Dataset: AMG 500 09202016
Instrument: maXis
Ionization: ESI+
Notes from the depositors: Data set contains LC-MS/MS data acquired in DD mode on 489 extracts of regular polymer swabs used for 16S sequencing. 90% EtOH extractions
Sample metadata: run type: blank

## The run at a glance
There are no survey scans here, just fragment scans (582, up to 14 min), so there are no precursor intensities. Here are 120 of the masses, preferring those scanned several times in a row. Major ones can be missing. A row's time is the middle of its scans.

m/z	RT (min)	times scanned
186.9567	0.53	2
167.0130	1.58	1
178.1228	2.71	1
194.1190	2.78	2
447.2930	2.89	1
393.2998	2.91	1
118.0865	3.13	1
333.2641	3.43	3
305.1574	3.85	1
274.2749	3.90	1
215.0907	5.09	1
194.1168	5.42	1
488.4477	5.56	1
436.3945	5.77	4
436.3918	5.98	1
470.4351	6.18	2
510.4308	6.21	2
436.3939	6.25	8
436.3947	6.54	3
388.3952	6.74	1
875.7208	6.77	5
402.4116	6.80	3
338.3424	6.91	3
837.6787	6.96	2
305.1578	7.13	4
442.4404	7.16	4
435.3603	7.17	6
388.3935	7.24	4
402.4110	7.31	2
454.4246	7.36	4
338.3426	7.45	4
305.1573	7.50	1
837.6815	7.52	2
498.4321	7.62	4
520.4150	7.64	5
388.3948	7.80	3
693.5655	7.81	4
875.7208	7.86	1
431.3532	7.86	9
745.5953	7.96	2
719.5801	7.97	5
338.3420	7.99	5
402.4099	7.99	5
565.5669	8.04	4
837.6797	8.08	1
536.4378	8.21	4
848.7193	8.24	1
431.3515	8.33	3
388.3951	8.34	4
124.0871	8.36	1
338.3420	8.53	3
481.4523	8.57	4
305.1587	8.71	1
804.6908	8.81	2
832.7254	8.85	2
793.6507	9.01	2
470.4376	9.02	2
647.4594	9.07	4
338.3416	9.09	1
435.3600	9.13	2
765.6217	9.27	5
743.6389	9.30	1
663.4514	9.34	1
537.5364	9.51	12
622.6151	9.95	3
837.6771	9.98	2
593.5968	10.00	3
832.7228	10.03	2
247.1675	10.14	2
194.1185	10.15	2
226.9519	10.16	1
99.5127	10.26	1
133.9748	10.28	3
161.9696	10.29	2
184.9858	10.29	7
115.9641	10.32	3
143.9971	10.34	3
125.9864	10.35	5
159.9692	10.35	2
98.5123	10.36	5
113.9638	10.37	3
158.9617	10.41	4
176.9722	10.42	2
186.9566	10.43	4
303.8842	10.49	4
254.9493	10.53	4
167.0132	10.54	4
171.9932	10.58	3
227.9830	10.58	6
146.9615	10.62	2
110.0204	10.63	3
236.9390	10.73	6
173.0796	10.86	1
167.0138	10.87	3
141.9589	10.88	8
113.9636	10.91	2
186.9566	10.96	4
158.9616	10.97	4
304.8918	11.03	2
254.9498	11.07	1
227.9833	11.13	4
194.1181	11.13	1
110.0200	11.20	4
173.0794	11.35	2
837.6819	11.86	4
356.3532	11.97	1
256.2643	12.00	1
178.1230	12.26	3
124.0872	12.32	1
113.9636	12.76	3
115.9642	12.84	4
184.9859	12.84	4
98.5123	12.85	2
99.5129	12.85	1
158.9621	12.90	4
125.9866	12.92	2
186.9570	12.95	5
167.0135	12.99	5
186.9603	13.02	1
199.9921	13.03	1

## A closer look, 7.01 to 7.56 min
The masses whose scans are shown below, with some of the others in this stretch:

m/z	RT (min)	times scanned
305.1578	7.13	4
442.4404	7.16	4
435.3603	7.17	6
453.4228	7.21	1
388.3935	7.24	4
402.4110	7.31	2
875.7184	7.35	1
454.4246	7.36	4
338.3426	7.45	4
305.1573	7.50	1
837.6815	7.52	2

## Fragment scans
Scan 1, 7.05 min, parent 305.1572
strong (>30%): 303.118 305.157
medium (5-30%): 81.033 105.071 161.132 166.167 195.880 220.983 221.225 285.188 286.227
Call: Unknown.

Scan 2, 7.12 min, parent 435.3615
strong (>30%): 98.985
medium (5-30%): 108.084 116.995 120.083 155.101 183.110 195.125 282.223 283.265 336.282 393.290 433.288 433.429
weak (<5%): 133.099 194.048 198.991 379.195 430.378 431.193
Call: Tentatively Tris(2-ethylhexyl)phosphate, CCCCC(CC)COP(=O)(OCC(CC)CCCC)OCC(CC)CCCC (C24H51O4P, [M+H]+). A better scan would help confirm this. Estimated probability 0.52.
Chance of each structure for C24H51O4P [M+H]+: Tris(2-ethylhexyl)phosphate, CCCCC(CC)COP(=O)(OCC(CC)CCCC)OCC(CC)CCCC (0.52); trioctyl phosphate, CCCCCCCCOP(=O)(OCCCCCCCC)OCCCCCCCC (0.12); tris(6-methylheptan-2-yl) phosphate, CC(C)CCCC(C)OP(=O)(OC(C)CCCC(C)C)OC(C)CCCC(C)C (0.05); trioctan-4-yl phosphate, CCCCC(CCC)OP(=O)(OC(CCC)CCCC)OC(CCC)CCCC (0.04); tris(5-methylheptyl) phosphate, CCC(C)CCCCOP(=O)(OCCCCC(C)CC)OCCCCC(C)CC (0.04); other (0.23)
Peaks: m/z 98.985 H4O4P+

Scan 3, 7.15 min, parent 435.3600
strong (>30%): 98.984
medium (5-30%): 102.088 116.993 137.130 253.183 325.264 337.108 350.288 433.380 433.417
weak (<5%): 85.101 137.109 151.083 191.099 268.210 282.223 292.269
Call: Tentative composition C24H52O4P+. Estimated probability 0.89. Class: Organic phosphoric acids and derivatives.
Chance of each structure for C24H51O4P [M+H]+: Tris(2-ethylhexyl)phosphate, CCCCC(CC)COP(=O)(OCC(CC)CCCC)OCC(CC)CCCC (0.32); didodecyl hydrogen phosphate, CCCCCCCCCCCCOP(=O)(O)OCCCCCCCCCCCC (0.06); trioctyl phosphate, CCCCCCCCOP(=O)(OCCCCCCCC)OCCCCCCCC (0.04); tetracosyl dihydrogen phosphate, CCCCCCCCCCCCCCCCCCCCCCCCOP(=O)(O)O (0.03); other (0.55)
Peaks: m/z 85.101 C6H13+; m/z 98.984 H4O4P+

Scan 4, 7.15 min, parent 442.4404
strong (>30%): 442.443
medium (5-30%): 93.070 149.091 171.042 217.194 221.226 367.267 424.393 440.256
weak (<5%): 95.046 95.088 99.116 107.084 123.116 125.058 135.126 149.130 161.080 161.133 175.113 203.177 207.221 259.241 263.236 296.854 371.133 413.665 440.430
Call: No confident match or formula.

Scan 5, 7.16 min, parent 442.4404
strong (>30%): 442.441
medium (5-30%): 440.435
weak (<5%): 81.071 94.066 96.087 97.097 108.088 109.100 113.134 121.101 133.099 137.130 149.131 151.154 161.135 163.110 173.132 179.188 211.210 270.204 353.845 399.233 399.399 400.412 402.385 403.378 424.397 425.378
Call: No annotation.

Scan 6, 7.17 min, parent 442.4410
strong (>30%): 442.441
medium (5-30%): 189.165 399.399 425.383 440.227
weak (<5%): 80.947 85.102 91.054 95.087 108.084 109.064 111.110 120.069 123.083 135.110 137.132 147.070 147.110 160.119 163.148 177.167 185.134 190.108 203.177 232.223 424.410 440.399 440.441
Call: Unassigned.

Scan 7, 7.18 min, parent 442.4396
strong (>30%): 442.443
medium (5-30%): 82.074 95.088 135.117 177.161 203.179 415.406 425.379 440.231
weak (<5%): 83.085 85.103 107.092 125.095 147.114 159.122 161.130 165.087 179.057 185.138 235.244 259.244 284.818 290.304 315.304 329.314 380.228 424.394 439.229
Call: Not annotated.

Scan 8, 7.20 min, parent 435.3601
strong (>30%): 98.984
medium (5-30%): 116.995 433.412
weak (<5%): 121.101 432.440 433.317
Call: Ion C24H52O4P+, likely [M+H]+ of C24H51O4P; structure open. Estimated probability 0.89. Class: Organic phosphoric acids and derivatives.
Peaks: m/z 98.984 H4O4P+; m/z 121.101 C9H13+

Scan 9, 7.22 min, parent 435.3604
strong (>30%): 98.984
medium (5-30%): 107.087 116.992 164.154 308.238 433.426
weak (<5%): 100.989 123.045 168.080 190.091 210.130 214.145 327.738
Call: Tentatively Tris(2-ethylhexyl)phosphate, CCCCC(CC)COP(=O)(OCC(CC)CCCC)OCC(CC)CCCC or a related isomer (C24H51O4P, [M+H]+). Estimated probability 0.61. Class: Organic phosphoric acids and derivatives.
Chance of each structure for C24H51O4P [M+H]+: Tris(2-ethylhexyl)phosphate, CCCCC(CC)COP(=O)(OCC(CC)CCCC)OCC(CC)CCCC (0.44); trioctyl phosphate, CCCCCCCCOP(=O)(OCCCCCCCC)OCCCCCCCC (0.04); didodecyl hydrogen phosphate, CCCCCCCCCCCCOP(=O)(O)OCCCCCCCCCCCC (0.03); tetracosyl dihydrogen phosphate, CCCCCCCCCCCCCCCCCCCCCCCCOP(=O)(O)O (0.03); other (0.46)
Peaks: m/z 98.984 H4O4P+

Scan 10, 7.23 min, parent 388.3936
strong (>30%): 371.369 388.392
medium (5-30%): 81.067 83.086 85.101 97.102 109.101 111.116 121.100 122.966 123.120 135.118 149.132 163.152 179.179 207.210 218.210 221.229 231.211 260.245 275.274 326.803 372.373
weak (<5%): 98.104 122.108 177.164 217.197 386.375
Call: Ion formula C27H50N+; adduct and structure open. Estimated probability 0.99. Class: Steroids and steroid derivatives.
Peaks: m/z 83.086 C6H11+; m/z 85.101 C6H13+; m/z 97.102 C7H13+; m/z 109.101 C8H13+; m/z 111.116 C8H15+; m/z 149.132 C11H17+; m/z 177.164 C13H21+; m/z 179.179 C13H23+; m/z 207.210 C15H27+; m/z 231.211 C17H27+; m/z 275.274 C20H35+; m/z 371.369 C27H47+; m/z 388.392 C27H50N+ (precursor)

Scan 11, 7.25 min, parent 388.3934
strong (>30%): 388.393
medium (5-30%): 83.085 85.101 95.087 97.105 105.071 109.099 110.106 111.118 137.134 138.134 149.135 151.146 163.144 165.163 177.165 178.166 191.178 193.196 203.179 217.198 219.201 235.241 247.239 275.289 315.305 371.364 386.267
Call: Ion formula C27H50N+; adduct and structure open. A better scan would help confirm this.

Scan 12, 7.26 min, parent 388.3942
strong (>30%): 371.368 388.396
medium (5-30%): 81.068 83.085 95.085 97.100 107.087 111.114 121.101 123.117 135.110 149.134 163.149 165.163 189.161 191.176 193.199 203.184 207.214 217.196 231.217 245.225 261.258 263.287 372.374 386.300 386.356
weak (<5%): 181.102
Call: Ion formula C27H50N+; adduct and structure open. A better scan would help confirm this.

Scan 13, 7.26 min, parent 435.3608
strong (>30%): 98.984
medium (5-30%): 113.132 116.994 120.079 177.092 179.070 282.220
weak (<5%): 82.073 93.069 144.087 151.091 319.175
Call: Ion C24H52O4P+, likely [M+H]+ of C24H51O4P; structure open. Estimated probability 0.87.
Peaks: m/z 93.069 C7H9+; m/z 98.984 H4O4P+; m/z 113.132 C8H17+

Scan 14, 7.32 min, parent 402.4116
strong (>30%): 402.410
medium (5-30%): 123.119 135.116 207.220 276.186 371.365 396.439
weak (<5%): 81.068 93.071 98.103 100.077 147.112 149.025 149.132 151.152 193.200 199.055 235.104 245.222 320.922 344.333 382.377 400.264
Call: Tentative composition C28H52N+. A better scan would help confirm this.

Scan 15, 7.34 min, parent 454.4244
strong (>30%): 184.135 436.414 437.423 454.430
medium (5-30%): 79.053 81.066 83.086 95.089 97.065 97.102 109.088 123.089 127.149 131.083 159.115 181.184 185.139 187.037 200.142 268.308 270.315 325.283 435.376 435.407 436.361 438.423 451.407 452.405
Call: Ion formula C28H56NO3+; adduct and structure open. Estimated probability 0.94.
Peaks: m/z 83.086 C6H11+; m/z 97.065 C6H9O+; m/z 97.102 C7H13+; m/z 127.149 C9H19+; m/z 270.315 C18H40N+; m/z 436.414 C28H54NO2+; m/z 454.430 C28H56NO3+ (precursor)

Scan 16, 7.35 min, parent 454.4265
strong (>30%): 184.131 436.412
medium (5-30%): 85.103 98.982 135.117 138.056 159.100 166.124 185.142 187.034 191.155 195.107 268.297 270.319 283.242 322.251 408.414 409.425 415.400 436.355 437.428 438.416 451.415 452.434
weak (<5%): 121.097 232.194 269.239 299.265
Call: Ion formula C28H56NO3+; adduct and structure open.

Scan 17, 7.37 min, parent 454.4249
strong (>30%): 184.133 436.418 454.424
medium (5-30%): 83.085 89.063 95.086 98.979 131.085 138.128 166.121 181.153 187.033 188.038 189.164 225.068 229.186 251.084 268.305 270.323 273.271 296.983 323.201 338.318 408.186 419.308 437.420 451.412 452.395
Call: Ion formula C28H56NO3+; adduct and structure open.

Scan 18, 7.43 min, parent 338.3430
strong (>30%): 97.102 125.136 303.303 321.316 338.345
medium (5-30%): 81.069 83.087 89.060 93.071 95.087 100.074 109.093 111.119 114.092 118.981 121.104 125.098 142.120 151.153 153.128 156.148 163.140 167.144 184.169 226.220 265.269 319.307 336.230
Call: Neutral losses: NH3 to 321.316. Candidate ion formulas, none certain: C22H44NO+ 0.54. The first would be C22H43NO as [M+H]+. If C22H44NO+: fragment formulas: 321.316 C22H41O+, 303.303 C22H39+, 184.169 C11H22NO+, 114.092 C6H12NO+, 97.102 C7H13+, 81.069 C6H9+.

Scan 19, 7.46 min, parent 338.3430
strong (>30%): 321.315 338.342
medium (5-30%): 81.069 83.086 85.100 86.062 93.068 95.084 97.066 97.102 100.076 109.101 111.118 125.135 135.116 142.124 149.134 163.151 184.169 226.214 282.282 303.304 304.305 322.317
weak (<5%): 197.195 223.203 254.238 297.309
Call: Probably FA 22:1 amide, C22H43NO, as [M+H]+. Estimated probability 0.74.
Peaks: m/z 81.069 C6H9+; m/z 83.086 C6H11+; m/z 85.100 C6H13+; m/z 97.066 C6H9O+; m/z 97.102 C7H13+; m/z 100.076 C5H10NO+; m/z 109.101 C8H13+; m/z 135.116 C10H15+; m/z 184.169 C11H22NO+; m/z 303.304 C22H39+; m/z 321.315 C22H41O+; m/z 338.342 C22H44NO+ (precursor)

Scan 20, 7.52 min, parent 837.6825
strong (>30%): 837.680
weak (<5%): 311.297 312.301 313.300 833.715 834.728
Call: Tentative composition C48H94NaO9+.

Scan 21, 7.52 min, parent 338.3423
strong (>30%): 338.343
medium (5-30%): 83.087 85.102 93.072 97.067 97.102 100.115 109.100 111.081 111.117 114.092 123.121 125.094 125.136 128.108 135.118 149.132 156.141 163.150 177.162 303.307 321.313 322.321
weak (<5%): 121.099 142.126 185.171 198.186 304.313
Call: Tentatively the lipid FA 22:1 amide (C22H43NO, [M+H]+). Estimated probability 0.53.
Peaks: m/z 85.102 C6H13+; m/z 97.102 C7H13+; m/z 109.100 C8H13+; m/z 111.081 C7H11O+; m/z 111.117 C8H15+; m/z 114.092 C6H12NO+; m/z 128.108 C7H14NO+; m/z 135.118 C10H15+; m/z 149.132 C11H17+; m/z 198.186 C12H24NO+; m/z 321.313 C22H41O+; m/z 338.343 C22H44NO+ (precursor)

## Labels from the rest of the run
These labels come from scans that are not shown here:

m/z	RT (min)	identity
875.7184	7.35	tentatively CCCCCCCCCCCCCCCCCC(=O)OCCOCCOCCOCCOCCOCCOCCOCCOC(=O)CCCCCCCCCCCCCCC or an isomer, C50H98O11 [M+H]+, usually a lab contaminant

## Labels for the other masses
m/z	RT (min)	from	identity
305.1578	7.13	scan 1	not assigned
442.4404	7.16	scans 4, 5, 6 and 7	not assigned
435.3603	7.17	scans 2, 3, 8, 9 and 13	tentatively Tris(2-ethylhexyl)phosphate, C24H51O4P [M+H]+, usually a lab contaminant
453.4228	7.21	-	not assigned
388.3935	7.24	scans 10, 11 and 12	C27H50N+
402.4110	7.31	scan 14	tentatively C28H52N+
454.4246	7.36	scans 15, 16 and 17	C28H56NO3+
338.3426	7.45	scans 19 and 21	likely FA 22:1 amide, C22H43NO [M+H]+, usually a lab contaminant
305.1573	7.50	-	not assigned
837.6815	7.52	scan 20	tentatively C48H94NaO9+